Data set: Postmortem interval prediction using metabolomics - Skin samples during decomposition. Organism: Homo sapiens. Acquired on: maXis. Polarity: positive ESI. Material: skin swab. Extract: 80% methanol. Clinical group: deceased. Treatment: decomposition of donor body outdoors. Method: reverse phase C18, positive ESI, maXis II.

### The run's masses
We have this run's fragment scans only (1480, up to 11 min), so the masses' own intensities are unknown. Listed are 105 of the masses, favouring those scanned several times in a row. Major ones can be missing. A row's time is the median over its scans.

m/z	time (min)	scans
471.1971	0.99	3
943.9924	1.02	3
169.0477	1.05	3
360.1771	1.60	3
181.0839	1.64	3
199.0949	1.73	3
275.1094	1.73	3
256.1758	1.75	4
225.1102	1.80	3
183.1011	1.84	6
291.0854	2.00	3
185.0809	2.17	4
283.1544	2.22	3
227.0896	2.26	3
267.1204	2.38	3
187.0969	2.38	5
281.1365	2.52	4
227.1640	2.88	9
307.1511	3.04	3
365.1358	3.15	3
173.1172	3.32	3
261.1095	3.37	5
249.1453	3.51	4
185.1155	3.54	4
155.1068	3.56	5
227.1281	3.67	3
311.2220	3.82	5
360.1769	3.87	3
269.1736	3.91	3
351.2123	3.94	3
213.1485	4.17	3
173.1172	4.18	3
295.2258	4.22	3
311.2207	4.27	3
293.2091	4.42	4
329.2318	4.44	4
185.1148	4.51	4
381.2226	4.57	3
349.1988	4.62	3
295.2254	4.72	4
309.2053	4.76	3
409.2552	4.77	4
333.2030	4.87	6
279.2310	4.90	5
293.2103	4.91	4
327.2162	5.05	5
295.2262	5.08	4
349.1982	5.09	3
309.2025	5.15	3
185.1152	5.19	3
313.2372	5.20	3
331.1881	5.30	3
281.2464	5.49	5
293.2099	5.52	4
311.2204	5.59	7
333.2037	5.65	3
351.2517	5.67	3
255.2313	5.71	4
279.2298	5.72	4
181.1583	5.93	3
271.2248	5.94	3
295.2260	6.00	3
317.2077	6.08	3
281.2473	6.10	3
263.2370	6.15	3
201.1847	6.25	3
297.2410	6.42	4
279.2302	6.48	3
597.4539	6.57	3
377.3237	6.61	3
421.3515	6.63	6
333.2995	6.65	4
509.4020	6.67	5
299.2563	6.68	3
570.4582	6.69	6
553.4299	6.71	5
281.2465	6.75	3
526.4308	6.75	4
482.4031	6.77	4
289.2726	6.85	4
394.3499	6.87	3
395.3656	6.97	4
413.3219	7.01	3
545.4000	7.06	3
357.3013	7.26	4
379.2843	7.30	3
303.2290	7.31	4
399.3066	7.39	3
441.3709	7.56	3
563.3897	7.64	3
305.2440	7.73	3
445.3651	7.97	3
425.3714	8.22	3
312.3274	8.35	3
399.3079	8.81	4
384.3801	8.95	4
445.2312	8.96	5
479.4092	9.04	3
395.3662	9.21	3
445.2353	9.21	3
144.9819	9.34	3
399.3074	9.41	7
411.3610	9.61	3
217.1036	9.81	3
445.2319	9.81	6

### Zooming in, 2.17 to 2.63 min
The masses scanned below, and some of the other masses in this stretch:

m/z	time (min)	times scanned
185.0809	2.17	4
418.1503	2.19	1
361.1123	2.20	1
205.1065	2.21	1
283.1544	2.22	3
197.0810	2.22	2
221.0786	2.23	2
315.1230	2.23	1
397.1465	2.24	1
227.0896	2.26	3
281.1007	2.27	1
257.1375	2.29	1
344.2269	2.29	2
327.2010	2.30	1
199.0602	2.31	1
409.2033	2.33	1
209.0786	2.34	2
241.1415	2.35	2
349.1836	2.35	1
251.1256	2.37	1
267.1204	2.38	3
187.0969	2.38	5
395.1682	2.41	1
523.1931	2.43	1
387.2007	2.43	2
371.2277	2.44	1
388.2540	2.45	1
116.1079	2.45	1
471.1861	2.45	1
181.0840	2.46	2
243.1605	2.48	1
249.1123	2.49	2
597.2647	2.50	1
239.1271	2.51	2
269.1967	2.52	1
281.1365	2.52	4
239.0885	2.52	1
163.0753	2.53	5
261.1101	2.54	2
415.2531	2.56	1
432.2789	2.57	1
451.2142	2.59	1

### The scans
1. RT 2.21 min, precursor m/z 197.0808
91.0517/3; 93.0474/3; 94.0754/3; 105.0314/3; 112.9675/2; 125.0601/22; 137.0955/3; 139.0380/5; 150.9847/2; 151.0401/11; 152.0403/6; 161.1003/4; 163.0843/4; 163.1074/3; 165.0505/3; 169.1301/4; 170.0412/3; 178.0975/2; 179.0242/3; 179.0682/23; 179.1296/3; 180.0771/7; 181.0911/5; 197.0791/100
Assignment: Likely formula C10H12O4 ([M+H]+, ion C10H13O4+).

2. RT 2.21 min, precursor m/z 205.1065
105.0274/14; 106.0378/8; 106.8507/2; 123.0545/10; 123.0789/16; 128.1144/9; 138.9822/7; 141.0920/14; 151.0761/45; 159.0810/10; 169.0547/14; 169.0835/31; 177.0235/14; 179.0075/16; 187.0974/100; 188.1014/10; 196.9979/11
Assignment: Tentative composition C9H17O5+. Another ion of the same compound would help confirm this. (p = 0.86).
Annotated peaks: 123.0789 C8H11O+; 141.0920 C8H13O2+; 151.0761 C9H11O2+; 187.0974 C9H15O4+

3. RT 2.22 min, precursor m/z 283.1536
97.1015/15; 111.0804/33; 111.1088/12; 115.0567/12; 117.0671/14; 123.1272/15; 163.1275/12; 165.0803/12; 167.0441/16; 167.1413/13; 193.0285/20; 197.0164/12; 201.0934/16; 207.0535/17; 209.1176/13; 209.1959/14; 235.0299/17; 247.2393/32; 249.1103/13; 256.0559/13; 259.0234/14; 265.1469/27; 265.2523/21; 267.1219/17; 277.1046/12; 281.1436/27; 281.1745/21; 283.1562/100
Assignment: Tentative composition C15H23O5+. A better scan would help confirm this. Some main peaks are unassigned, so the spectrum may be mixed.

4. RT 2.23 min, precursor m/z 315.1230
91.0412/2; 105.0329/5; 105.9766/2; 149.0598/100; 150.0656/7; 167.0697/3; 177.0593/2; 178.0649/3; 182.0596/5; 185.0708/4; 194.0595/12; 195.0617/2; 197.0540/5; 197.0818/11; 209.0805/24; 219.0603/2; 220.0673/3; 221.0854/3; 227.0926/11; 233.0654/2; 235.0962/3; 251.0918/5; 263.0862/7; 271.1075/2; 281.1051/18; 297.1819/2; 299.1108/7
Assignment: [M+H]+ of C18H18O5; a weak lead is Diethylene glycol dibenzoate, O=C(OCCOCCOC(=O)c1ccccc1)c1ccccc1 or something close to it. A better scan would help confirm this. (p = 0.54).
Annotated peaks: 105.0329 C7H5O+; 149.0598 C9H9O2+; 197.0818 C10H13O4+; 209.0805 C11H13O4+; 227.0926 C11H15O5+; 251.0918 C13H15O5+
Ranked candidates for C18H18O5 [M+H]+: 0.27 Diethylene glycol dibenzoate, O=C(OCCOCCOC(=O)c1ccccc1)c1ccccc1; 0.73 none of these

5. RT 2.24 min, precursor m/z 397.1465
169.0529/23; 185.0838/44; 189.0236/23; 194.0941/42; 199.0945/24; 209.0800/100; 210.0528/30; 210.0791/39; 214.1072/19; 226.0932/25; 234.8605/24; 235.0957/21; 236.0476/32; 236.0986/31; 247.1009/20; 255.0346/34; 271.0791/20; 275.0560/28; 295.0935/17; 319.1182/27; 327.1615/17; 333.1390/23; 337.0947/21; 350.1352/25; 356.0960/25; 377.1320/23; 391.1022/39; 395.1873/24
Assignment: Losses from the precursor: C6H10O5 to 235.0957. No confident formula. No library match.

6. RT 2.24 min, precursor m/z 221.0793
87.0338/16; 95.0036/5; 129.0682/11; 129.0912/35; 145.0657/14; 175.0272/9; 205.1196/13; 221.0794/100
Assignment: Ion formula C10H14NaO4+; adduct and structure open. Another ion of the same compound would help confirm this. (p = 0.90).
Annotated peaks: 129.0912 C7H13O2+; 145.0657 C10H9O+; 221.0794 C10H14NaO4+ (precursor)

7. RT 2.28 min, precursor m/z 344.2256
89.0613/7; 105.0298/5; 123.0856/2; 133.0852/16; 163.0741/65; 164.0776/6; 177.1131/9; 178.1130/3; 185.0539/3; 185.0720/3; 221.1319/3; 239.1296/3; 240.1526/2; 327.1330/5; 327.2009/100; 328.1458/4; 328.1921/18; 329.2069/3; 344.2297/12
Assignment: [M+NH4]+ of C14H30O8, probably heptaethylene glycol, OCCOCCOCCOCCOCCOCCOCCO. (p = 0.89).
Annotated peaks: 89.0613 C4H9O2+ from *CCOCCO; 133.0852 C6H13O3+ from *CCOCCOCCO; 163.0741 C10H11O2+; 177.1131 C8H17O4+ from *CCOCCOCCOCCO; 327.2009 C14H31O8+; 344.2297 C14H34NO8+ (precursor)
Ranked candidates for C14H30O8 [M+NH4]+: 0.89 heptaethylene glycol, OCCOCCOCCOCCOCCOCCOCCO; 0.11 none of these

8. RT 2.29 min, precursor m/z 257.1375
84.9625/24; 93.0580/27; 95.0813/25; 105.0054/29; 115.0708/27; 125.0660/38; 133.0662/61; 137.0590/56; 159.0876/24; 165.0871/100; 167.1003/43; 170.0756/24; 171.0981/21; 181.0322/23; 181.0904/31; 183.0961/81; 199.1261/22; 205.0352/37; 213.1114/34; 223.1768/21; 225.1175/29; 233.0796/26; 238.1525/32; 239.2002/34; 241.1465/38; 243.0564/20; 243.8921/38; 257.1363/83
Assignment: Tentative composition C13H21O5+. A better scan would help confirm this. Some main peaks are unassigned, so the spectrum may be mixed.

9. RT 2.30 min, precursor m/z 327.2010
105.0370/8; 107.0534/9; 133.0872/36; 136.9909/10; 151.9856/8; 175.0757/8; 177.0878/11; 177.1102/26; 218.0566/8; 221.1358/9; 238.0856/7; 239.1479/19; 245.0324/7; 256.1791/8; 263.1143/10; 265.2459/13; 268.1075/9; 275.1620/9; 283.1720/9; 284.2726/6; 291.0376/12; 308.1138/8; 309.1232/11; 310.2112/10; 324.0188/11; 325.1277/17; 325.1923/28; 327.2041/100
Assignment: Comes out with scan 7, and the two masses fit one molecule, C14H30O8, as [M+NH4]+ there and [M+H]+ here. [M+H]+ of C14H30O8; best candidate, uncertain: heptaethylene glycol, OCCOCCOCCOCCOCCOCCOCCO.

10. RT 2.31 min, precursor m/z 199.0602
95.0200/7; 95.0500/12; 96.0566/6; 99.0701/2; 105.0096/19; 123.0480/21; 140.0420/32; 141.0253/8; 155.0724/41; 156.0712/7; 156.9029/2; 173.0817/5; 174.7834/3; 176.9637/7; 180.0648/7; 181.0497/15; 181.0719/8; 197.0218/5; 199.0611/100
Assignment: Ion formula C9H11O5+; adduct and structure open.

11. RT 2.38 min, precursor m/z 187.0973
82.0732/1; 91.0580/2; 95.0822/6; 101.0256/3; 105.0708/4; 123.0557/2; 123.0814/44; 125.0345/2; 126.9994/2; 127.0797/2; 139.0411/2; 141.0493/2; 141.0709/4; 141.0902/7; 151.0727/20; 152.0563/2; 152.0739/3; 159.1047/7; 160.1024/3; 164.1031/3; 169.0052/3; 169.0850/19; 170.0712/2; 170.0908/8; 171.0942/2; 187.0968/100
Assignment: Likely formula C9H14O4 ([M+H]+, ion C9H15O4+). (p = 0.84).
Annotated peaks: 105.0708 C8H9+; 123.0814 C8H11O+; 141.0902 C8H13O2+; 169.0850 C9H13O3+; 187.0968 C9H15O4+ (precursor)

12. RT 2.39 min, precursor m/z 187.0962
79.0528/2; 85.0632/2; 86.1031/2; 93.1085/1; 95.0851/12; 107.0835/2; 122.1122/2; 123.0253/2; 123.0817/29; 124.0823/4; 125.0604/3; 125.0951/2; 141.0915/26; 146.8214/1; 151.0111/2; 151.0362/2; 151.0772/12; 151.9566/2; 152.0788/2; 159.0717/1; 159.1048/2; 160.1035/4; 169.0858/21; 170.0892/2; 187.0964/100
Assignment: Likely formula C9H14O4 ([M+H]+, ion C9H15O4+). (p = 0.93).
Annotated peaks: 79.0528 C6H7+; 85.0632 C5H9O+; 95.0851 C7H11+; 123.0817 C8H11O+; 125.0604 C7H9O2+; 125.0951 C8H13O+; 141.0915 C8H13O2+; 151.0772 C9H11O2+; 169.0858 C9H13O3+; 187.0964 C9H15O4+ (precursor)
Ranked candidates for C9H14O4 [M+H]+: 0.06 3-(7-oxooxepan-2-yl)propanoic acid, O=C(O)CCC1CCCCC(=O)O1; 0.94 none of these

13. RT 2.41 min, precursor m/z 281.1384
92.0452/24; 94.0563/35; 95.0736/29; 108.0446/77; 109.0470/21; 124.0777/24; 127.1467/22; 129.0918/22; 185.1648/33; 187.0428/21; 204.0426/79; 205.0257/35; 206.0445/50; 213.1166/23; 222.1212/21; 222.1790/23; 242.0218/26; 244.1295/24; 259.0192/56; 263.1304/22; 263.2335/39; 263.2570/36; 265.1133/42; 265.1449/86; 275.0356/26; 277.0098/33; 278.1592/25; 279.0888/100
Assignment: Losses from the precursor: H2O to 263.1304. Low-mass fragments fit 127.1467 C9H19+. No confident formula. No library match.

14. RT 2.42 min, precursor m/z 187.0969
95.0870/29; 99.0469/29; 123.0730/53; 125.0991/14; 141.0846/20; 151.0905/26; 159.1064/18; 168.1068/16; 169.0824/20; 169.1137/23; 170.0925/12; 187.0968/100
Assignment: Ion formula C9H15O4+; adduct and structure open. A better scan would help confirm this.

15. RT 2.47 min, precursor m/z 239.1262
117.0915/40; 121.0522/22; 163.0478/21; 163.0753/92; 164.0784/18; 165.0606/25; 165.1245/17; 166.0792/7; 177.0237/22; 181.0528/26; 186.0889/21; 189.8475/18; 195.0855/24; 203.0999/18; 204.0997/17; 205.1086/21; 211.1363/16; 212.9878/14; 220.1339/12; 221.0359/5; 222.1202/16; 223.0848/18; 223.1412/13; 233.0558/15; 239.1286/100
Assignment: Ion formula C13H19O4+; adduct and structure open. A better scan would help confirm this.

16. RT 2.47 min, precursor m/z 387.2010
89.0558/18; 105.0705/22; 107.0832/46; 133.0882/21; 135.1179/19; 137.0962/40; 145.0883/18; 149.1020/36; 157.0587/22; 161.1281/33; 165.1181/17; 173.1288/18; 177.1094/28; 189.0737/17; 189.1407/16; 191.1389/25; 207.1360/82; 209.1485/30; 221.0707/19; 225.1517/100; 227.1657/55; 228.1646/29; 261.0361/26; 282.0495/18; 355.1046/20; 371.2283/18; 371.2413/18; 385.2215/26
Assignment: Tentative composition C19H31O8+. A better scan would help confirm this. Some main peaks are unassigned, so the spectrum may be mixed.

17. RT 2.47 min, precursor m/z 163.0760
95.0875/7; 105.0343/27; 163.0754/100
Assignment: Likely formula C10H10O2 ([M+H]+, ion C10H11O2+). (p = 0.73).
Annotated peaks: 105.0343 C7H5O+; 163.0754 C10H11O2+ (precursor)
Ranked candidates for C10H10O2 [M+H]+: 0.04 3-methyl-2,4-benzodioxepine, CC1OC=c2ccccc2=CO1; 0.04 Benzoylacetone, CC(=O)CC(=O)c1ccccc1; 0.04 Allyl benzoate, C=CCOC(=O)c1ccccc1; 0.04 1-(7-methoxycyclohepta-1,3,4,6-tetraen-1-yl)ethanone, COC1=CC=C=CC=C1C(C)=O; 0.84 none of these

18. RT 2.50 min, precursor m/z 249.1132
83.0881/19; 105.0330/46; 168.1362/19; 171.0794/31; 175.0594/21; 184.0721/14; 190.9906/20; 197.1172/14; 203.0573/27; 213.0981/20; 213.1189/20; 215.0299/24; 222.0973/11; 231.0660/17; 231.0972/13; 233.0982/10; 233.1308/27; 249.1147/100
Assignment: Tentative composition C14H17O4+. A better scan would help confirm this.

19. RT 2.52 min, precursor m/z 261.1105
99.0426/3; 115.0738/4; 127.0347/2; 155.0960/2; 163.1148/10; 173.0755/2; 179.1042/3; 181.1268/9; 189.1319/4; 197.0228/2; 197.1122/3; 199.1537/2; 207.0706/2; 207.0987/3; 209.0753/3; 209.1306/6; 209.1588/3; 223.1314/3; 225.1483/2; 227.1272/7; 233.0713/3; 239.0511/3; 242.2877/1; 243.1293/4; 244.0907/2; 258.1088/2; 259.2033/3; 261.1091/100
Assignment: Tentative composition C13H18NaO4+. Another ion of the same compound would help confirm this.

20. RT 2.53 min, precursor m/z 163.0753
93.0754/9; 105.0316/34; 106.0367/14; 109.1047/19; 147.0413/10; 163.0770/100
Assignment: Tentative composition C10H11O2+.

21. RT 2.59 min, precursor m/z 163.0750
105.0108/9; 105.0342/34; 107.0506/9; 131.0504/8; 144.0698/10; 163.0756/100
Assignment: Likely formula C10H10O2 ([M+H]+, ion C10H11O2+). (p = 0.90).
Annotated peaks: 105.0342 C7H5O+; 107.0506 C7H7O+; 131.0504 C9H7O+; 163.0756 C10H11O2+ (precursor)
Ranked candidates for C10H10O2 [M+H]+: 0.37 2,5-dimethoxybicyclo[4.2.0]octa-1,3,5,7-tetraene, COc1ccc(OC)c2c1C=C2; 0.13 Benzoylacetone, CC(=O)CC(=O)c1ccccc1; 0.10 Allyl benzoate, C=CCOC(=O)c1ccccc1; 0.40 none of these

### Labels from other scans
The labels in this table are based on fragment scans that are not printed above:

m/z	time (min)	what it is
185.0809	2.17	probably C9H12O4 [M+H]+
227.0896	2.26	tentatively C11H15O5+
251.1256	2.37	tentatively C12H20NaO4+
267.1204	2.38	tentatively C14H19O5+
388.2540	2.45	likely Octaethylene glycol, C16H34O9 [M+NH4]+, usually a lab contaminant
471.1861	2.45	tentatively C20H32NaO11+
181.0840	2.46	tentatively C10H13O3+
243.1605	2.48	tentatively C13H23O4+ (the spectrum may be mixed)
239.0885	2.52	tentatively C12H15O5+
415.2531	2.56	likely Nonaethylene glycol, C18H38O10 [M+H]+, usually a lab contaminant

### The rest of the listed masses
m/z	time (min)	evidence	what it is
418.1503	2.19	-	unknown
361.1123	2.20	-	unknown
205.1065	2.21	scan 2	tentatively C9H17O5+
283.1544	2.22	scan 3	tentatively C15H23O5+ (the spectrum may be mixed)
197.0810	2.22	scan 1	probably C10H12O4 [M+H]+
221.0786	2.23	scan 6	probably C10H14NaO4+
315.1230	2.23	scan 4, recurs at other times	tentatively Diethylene glycol dibenzoate or an isomer, C18H18O5 [M+H]+, usually a lab contaminant (perhaps background, or a peak's tail)
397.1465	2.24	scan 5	unknown
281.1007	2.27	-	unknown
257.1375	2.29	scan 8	tentatively C13H21O5+ (the spectrum may be mixed)
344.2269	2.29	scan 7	likely heptaethylene glycol, C14H30O8 [M+NH4]+, usually a lab contaminant
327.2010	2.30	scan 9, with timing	probably [M+H]+ of the molecule that gives 344.2269 (likely heptaethylene glycol), usually a lab contaminant
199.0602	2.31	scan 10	probably C9H11O5+
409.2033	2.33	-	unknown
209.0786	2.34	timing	probably [M+Na]+ of the molecule that gives 187.0969 (C9H14O4)
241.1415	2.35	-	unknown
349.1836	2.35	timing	probably [M+Na]+ of the molecule that gives 344.2269 (likely heptaethylene glycol), usually a lab contaminant
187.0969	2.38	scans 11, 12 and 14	probably C9H14O4 [M+H]+
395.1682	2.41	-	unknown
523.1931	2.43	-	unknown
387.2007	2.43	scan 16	tentatively C19H31O8+ (the spectrum may be mixed)
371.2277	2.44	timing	probably [M+H]+ of the molecule that gives 388.2540 (likely Octaethylene glycol), usually a lab contaminant
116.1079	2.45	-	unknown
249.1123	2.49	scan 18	tentatively C14H17O4+
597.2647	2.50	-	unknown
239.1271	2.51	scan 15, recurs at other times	probably C13H19O4+ (perhaps background, or a peak's tail)
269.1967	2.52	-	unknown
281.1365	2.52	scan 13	unknown
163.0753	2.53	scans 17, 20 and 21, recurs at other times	probably C10H10O2 [M+H]+ (perhaps background, or a peak's tail)
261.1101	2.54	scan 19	tentatively C13H18NaO4+
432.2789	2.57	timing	probably [M+NH4]+ of the molecule that gives 415.2531 (likely Nonaethylene glycol), usually a lab contaminant
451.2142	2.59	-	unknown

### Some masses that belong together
- At 2.29 min, 3 masses probably come from one molecule, likely heptaethylene glycol (C14H30O8), usually a lab contaminant: 344.2269 [M+NH4]+, 327.2010 [M+H]+ and 349.1836 [M+Na]+.
- At 2.38 min, 2 masses probably come from one molecule, C9H14O4: 187.0969 [M+H]+ and 209.0786 [M+Na]+.
- At 2.45 min, 2 masses probably come from one molecule, likely Octaethylene glycol (C16H34O9), usually a lab contaminant: 388.2540 [M+NH4]+ and 371.2277 [M+H]+.
- At 2.56 min, 2 masses probably come from one molecule, likely Nonaethylene glycol (C18H38O10), usually a lab contaminant: 415.2531 [M+H]+ and 432.2789 [M+NH4]+.